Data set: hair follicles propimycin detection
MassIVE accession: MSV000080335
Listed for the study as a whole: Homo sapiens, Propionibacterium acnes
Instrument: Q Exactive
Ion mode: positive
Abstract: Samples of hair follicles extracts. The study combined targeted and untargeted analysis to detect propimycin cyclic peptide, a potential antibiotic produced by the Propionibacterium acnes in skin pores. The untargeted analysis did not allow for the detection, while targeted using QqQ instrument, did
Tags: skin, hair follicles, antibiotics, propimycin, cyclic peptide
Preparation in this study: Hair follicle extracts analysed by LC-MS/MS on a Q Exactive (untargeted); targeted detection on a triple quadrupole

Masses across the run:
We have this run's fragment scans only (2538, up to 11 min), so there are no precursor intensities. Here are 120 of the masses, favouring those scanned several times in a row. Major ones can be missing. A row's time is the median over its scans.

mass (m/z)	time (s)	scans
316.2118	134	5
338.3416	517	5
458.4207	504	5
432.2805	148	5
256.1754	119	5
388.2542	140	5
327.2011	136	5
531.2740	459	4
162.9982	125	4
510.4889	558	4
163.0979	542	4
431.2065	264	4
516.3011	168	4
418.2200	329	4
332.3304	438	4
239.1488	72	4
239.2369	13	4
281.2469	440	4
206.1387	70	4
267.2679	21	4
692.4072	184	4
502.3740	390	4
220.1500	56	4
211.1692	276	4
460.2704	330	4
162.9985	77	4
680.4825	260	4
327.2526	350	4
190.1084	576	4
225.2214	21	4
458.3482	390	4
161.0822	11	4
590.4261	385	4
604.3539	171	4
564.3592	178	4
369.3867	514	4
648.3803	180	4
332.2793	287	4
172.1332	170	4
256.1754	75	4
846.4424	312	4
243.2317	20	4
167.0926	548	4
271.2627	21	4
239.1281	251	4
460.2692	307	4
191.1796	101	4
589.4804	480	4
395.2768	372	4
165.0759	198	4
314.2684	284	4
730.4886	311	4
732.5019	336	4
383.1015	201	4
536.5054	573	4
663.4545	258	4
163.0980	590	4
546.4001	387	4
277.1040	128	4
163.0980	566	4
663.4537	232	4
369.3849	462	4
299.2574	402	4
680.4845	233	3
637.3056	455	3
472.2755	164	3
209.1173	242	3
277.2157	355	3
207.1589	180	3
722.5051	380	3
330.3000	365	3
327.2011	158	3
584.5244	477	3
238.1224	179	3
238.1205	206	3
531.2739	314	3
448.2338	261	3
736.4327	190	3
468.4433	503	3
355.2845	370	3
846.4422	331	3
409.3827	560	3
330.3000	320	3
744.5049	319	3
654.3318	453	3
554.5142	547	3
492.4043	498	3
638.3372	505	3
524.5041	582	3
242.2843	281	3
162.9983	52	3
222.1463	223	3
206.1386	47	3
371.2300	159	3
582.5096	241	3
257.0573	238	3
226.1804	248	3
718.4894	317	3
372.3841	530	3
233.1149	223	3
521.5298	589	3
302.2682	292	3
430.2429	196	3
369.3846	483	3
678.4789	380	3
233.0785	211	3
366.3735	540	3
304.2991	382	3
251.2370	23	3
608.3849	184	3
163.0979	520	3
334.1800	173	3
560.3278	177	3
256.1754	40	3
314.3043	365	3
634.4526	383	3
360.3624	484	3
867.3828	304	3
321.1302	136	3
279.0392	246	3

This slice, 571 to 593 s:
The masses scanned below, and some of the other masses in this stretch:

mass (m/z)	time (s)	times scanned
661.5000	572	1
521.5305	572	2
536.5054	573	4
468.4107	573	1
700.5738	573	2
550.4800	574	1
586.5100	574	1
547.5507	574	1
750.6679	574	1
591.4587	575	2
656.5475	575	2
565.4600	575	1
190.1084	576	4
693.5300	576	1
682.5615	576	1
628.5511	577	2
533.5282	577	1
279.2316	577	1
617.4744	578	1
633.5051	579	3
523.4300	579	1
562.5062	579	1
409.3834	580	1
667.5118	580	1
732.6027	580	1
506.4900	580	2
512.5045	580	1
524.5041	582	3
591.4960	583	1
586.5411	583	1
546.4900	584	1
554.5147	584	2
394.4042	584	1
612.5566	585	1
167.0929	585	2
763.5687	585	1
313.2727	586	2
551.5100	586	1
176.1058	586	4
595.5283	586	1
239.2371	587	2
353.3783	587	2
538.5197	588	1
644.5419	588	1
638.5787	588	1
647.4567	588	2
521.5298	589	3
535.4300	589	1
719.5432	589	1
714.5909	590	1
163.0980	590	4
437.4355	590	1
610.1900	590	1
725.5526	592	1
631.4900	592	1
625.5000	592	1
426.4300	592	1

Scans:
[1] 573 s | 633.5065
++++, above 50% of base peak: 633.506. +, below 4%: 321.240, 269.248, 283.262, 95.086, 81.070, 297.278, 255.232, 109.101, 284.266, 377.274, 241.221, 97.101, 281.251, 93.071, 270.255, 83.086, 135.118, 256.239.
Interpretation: Ion formula probably C37H70NaO6+.

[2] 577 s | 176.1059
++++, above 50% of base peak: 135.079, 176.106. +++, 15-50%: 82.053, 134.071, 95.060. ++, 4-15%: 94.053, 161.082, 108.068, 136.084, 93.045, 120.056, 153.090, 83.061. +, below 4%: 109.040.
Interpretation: No confident match or formula.

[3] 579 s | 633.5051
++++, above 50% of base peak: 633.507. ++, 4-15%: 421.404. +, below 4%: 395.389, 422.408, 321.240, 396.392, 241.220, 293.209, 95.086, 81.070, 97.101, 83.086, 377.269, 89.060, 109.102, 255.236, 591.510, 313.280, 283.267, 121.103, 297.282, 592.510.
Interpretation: Ion formula probably C37H70NaO6+.

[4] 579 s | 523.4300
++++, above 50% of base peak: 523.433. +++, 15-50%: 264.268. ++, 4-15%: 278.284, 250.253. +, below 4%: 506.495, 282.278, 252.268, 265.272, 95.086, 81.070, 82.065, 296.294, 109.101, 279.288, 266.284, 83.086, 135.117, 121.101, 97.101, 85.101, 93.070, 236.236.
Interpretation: Formula candidates: C31H59N2O2S+ 0.63. Under C31H59N2O2S+: peaks explained: 278.284 C19H36N+, 264.268 C18H34N+, 250.253 C17H32N+.

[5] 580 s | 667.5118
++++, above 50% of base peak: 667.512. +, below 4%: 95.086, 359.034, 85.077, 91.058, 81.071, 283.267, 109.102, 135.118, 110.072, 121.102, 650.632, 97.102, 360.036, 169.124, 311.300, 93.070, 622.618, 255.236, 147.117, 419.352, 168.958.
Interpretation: Ion formula probably C39H71O8+.

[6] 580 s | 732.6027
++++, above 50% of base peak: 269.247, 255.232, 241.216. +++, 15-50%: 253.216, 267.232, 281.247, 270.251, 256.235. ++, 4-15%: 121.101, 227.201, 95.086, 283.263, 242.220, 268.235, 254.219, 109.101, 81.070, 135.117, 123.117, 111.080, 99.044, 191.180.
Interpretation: Small ions: 109.101 C8H13+, 95.086 C7H11+, 81.070 C6H9+.

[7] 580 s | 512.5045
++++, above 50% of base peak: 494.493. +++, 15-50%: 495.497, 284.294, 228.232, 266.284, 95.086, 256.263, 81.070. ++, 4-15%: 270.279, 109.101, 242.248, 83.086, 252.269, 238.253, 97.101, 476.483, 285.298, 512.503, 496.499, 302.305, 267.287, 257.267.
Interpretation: Precursor loses H2O to 494.493. Tentatively the lipid Cer 32:0;O2 (C32H65NO3, [M+H]+).

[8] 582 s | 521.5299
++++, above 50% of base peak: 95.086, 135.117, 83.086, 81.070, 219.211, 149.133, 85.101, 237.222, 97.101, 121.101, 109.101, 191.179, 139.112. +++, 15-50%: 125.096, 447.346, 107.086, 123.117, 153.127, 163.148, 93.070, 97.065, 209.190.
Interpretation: Formula candidates: C35H69O2+ 0.75. Under C35H69O2+: assigned product ions: 219.211 C16H27+, 149.133 C11H17+, 95.086 C7H11+, 85.101 C6H13+, 83.086 C6H11+, 81.070 C6H9+.

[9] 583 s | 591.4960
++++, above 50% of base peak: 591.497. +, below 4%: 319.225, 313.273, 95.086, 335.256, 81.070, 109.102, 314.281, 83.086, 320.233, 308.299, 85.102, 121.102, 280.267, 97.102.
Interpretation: Ion formula probably C35H68NaO5+.

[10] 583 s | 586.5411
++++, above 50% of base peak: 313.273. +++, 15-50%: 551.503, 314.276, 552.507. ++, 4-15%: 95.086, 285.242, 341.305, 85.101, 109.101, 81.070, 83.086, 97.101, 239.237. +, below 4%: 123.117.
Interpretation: Assigned product ions: 551.503 C35H67O4+, 341.305 C21H41O3+, 313.273 C19H37O3+, 285.242 C17H33O3+, 95.086 C7H11+, 85.101 C6H13+. Fragments are those of a diacylglycerol. Mass fits DG 16:0_16:0, C35H68O5, as [M+NH4]+.

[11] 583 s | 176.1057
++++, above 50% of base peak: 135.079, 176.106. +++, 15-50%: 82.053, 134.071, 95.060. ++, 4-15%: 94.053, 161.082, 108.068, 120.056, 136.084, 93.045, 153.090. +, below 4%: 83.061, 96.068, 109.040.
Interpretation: No annotation.

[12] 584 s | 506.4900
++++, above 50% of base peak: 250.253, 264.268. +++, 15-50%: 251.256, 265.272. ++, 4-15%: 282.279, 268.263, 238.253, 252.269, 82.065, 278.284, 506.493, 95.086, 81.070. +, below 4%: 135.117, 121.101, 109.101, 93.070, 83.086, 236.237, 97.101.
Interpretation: Lipid: Cer 33:1;O2 (C33H65NO3, [M+H-H2O]+).

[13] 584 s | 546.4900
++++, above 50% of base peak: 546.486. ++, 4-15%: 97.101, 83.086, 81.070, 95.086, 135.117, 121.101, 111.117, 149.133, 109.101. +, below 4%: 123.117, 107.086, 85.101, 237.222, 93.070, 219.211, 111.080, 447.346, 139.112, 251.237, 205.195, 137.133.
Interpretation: Small ions: 111.117 C8H15+, 97.101 C7H13+, 95.086 C7H11+, 83.086 C6H11+, 81.070 C6H9+. Formula candidates: C35H64NO3+ 0.46.

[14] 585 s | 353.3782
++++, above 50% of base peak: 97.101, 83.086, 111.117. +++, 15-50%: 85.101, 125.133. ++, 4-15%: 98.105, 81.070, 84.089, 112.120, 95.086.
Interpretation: Fragments: 97.101 C7H13+, 83.086 C6H11+. Ion C24H49O+, likely [M+H]+ of C24H48O; structure open.

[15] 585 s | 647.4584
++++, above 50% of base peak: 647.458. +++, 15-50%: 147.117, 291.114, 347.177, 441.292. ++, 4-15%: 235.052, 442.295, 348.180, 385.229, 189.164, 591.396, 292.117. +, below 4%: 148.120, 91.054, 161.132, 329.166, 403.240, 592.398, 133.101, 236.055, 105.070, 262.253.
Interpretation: Precursor loses C4H8 to 591.396. Tentatively Irgafos 168, CC(C)(C)c1ccc(OP(Oc2ccc(C(C)(C)C)cc2C(C)(C)C)Oc2ccc(C(C)(C)C)cc2C(C)(C)C)c(C(C)(C)C)c1 (C42H63O3P, [M+H]+). Likely class: Benzene and substituted derivatives.
Structure candidates for C42H63O3P [M+H]+, most likely first:
Irgafos 168, CC(C)(C)c1ccc(OP(Oc2ccc(C(C)(C)C)cc2C(C)(C)C)Oc2ccc(C(C)(C)C)cc2C(C)(C)C)c(C(C)(C)C)c1: 0.60
tris(3,5-ditert-butylphenyl) phosphite, CC(C)(C)c1cc(OP(Oc2cc(C(C)(C)C)cc(C(C)(C)C)c2)Oc2cc(C(C)(C)C)cc(C(C)(C)C)c2)cc(C(C)(C)C)c1: 0.04
not listed: 0.36

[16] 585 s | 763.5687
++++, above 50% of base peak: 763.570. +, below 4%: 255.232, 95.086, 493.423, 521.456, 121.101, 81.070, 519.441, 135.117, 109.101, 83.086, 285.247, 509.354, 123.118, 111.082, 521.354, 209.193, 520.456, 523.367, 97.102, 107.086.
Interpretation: Small ions: 109.101 C8H13+, 97.102 C7H13+, 95.086 C7H11+, 83.086 C6H11+, 81.070 C6H9+.

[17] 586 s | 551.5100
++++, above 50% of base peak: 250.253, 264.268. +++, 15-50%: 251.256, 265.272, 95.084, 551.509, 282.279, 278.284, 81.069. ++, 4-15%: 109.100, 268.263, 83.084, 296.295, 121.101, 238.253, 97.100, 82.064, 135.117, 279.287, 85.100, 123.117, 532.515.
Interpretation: Unassigned.

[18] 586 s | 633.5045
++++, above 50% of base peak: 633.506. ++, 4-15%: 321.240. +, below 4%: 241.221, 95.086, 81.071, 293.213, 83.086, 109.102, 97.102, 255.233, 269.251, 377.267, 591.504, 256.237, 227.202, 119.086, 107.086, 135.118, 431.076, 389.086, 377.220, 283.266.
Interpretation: Ion C37H70NaO6+, likely [M+Na]+ of C37H70O6; structure open. Likely class: Glycerolipids. A better scan would help confirm this.

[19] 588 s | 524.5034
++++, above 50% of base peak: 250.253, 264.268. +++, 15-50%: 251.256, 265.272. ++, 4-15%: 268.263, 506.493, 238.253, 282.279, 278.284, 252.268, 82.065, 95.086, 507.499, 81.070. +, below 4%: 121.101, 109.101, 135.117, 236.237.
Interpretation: ceramide; Cer 33:1;O2; C33H65NO3; [M+H]+. Sum composition; the individual chains are not resolved.

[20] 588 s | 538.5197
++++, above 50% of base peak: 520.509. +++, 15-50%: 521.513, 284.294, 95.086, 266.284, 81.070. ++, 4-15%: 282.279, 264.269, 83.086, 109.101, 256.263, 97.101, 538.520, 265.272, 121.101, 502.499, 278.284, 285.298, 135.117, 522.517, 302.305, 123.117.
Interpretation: Precursor loses H2O to 520.509. Tentatively the lipid Cer 34:1;O2 (C34H67NO3, [M+H]+).

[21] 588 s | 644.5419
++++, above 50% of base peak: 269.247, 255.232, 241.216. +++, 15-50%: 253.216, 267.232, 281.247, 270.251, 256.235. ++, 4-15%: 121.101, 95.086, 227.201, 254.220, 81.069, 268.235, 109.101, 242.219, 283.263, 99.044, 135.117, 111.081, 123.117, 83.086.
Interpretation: Small ions: 111.081 C7H11O+, 109.101 C8H13+, 95.086 C7H11+, 83.086 C6H11+, 81.069 C6H9+. Formula candidates: C44H70NO2+ 0.10.

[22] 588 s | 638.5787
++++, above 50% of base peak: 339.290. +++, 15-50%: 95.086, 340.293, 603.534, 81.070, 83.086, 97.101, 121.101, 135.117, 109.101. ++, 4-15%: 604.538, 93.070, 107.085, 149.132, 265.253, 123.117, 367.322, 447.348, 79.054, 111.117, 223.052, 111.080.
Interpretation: Small ions: 109.101 C8H13+, 97.101 C7H13+, 95.086 C7H11+, 83.086 C6H11+, 81.070 C6H9+.

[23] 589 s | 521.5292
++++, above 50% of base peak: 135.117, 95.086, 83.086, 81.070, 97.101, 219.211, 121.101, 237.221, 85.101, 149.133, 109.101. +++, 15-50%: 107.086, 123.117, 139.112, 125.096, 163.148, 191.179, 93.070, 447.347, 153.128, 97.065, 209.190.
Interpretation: Formula candidates: C35H69O2+ 0.80. Under C35H69O2+: assigned ions: 237.221 C16H29O+, 219.211 C16H27+, 97.101 C7H13+, 95.086 C7H11+, 83.086 C6H11+, 81.070 C6H9+.

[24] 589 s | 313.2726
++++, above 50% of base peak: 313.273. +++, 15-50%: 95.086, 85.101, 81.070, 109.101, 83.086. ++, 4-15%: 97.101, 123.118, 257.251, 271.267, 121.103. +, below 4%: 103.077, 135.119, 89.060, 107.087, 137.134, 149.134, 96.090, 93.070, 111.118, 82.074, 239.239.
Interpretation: Peaks explained: 109.101 C8H13+, 95.086 C7H11+, 85.101 C6H13+, 81.070 C6H9+. Tentatively the lipid MG 16:0 (C19H38O4, [M+H-H2O]+).

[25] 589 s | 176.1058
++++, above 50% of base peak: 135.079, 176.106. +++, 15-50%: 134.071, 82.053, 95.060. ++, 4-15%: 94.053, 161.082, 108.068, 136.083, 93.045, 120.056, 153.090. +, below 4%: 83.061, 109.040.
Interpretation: Unknown.

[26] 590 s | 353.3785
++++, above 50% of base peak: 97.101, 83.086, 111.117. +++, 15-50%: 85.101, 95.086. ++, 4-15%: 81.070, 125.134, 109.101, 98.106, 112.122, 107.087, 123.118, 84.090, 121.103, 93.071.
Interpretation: Peaks explained: 111.117 C8H15+, 97.101 C7H13+, 85.101 C6H13+, 83.086 C6H11+. Ion C24H49O+, likely [M+H]+ of C24H48O; structure open. Likely class: Fatty Acyls.

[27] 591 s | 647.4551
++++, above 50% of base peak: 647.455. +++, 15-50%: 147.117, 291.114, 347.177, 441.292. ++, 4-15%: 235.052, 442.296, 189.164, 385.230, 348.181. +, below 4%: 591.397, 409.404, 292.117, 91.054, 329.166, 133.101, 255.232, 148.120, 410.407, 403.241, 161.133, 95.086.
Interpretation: Fragments: 591.397 C38H56O3P+, 291.114 C16H20O3P+, 235.052 C12H12O3P+, 189.164 C14H21+, 147.117 C11H15+, 91.054 C7H7+. Tentatively Irgafos 168, CC(C)(C)c1ccc(OP(Oc2ccc(C(C)(C)C)cc2C(C)(C)C)Oc2ccc(C(C)(C)C)cc2C(C)(C)C)c(C(C)(C)C)c1 (C42H63O3P, [M+H]+). Likely class: Benzene and substituted derivatives.
Structure candidates for C42H63O3P [M+H]+, most likely first:
Irgafos 168, CC(C)(C)c1ccc(OP(Oc2ccc(C(C)(C)C)cc2C(C)(C)C)Oc2ccc(C(C)(C)C)cc2C(C)(C)C)c(C(C)(C)C)c1: 0.59
tris(3,5-ditert-butylphenyl) phosphite, CC(C)(C)c1cc(OP(Oc2cc(C(C)(C)C)cc(C(C)(C)C)c2)Oc2cc(C(C)(C)C)cc(C(C)(C)C)c2)cc(C(C)(C)C)c1: 0.04
not listed: 0.37

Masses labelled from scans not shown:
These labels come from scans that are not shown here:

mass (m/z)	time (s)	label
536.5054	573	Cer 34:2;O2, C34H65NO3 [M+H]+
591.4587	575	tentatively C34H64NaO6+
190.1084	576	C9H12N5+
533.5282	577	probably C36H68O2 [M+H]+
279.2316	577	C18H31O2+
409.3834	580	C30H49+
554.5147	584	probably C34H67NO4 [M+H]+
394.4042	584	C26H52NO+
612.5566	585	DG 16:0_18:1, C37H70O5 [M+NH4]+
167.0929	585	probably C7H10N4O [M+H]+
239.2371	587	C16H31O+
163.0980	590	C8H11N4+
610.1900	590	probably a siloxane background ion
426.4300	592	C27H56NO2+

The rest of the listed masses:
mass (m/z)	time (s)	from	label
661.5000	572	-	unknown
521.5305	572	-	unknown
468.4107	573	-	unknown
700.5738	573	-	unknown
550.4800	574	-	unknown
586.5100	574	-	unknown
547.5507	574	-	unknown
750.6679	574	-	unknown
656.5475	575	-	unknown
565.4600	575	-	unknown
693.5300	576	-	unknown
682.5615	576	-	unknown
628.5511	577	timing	probably [M+NH4]+ of the molecule that gives 633.5051 (C37H70O6)
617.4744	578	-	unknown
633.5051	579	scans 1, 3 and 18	probably C37H70O6 [M+Na]+
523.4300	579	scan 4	unknown
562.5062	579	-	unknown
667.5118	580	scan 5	tentatively C39H71O8+
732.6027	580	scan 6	unknown
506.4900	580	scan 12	Cer 33:1;O2, C33H65NO3 [M+H-H2O]+
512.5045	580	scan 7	tentatively Cer 32:0;O2, C32H65NO3 [M+H]+
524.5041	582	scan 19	Cer 33:1;O2, C33H65NO3 [M+H]+
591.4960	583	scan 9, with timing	probably [M+Na]+ of the molecule that gives 586.5411 (DG 16:0_16:0)
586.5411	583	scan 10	DG 16:0_16:0, C35H68O5 [M+NH4]+
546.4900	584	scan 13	unknown
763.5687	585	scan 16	unknown
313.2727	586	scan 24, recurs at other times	tentatively MG 16:0, C19H38O4 [M+H-H2O]+ (perhaps background, or a peak's tail)
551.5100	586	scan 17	unknown
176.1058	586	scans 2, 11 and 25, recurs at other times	unknown (perhaps background, or a peak's tail)
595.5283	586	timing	probably [M+H]+ of the molecule that gives 612.5566 (DG 16:0_18:1)
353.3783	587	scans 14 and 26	probably C24H48O [M+H]+
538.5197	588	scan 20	tentatively Cer 34:1;O2, C34H67NO3 [M+H]+
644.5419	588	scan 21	unknown
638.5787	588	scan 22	unknown
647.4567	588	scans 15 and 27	tentatively Irgafos 168, C42H63O3P [M+H]+, usually a lab contaminant
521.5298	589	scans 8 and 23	unknown
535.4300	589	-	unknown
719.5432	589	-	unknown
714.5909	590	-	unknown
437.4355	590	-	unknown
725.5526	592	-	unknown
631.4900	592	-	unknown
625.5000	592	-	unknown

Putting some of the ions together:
- At 579 s, 2 masses probably come from one molecule, C37H70O6: 633.5051 [M+Na]+ and 628.5511 [M+NH4]+.
- At 583 s, 2 masses probably come from one molecule, DG 16:0_16:0 (C35H68O5): 586.5411 [M+NH4]+ and 591.4960 [M+Na]+.
- At 585 s, 2 masses probably come from one molecule, DG 16:0_18:1 (C37H70O5): 612.5566 [M+NH4]+ and 595.5283 [M+H]+.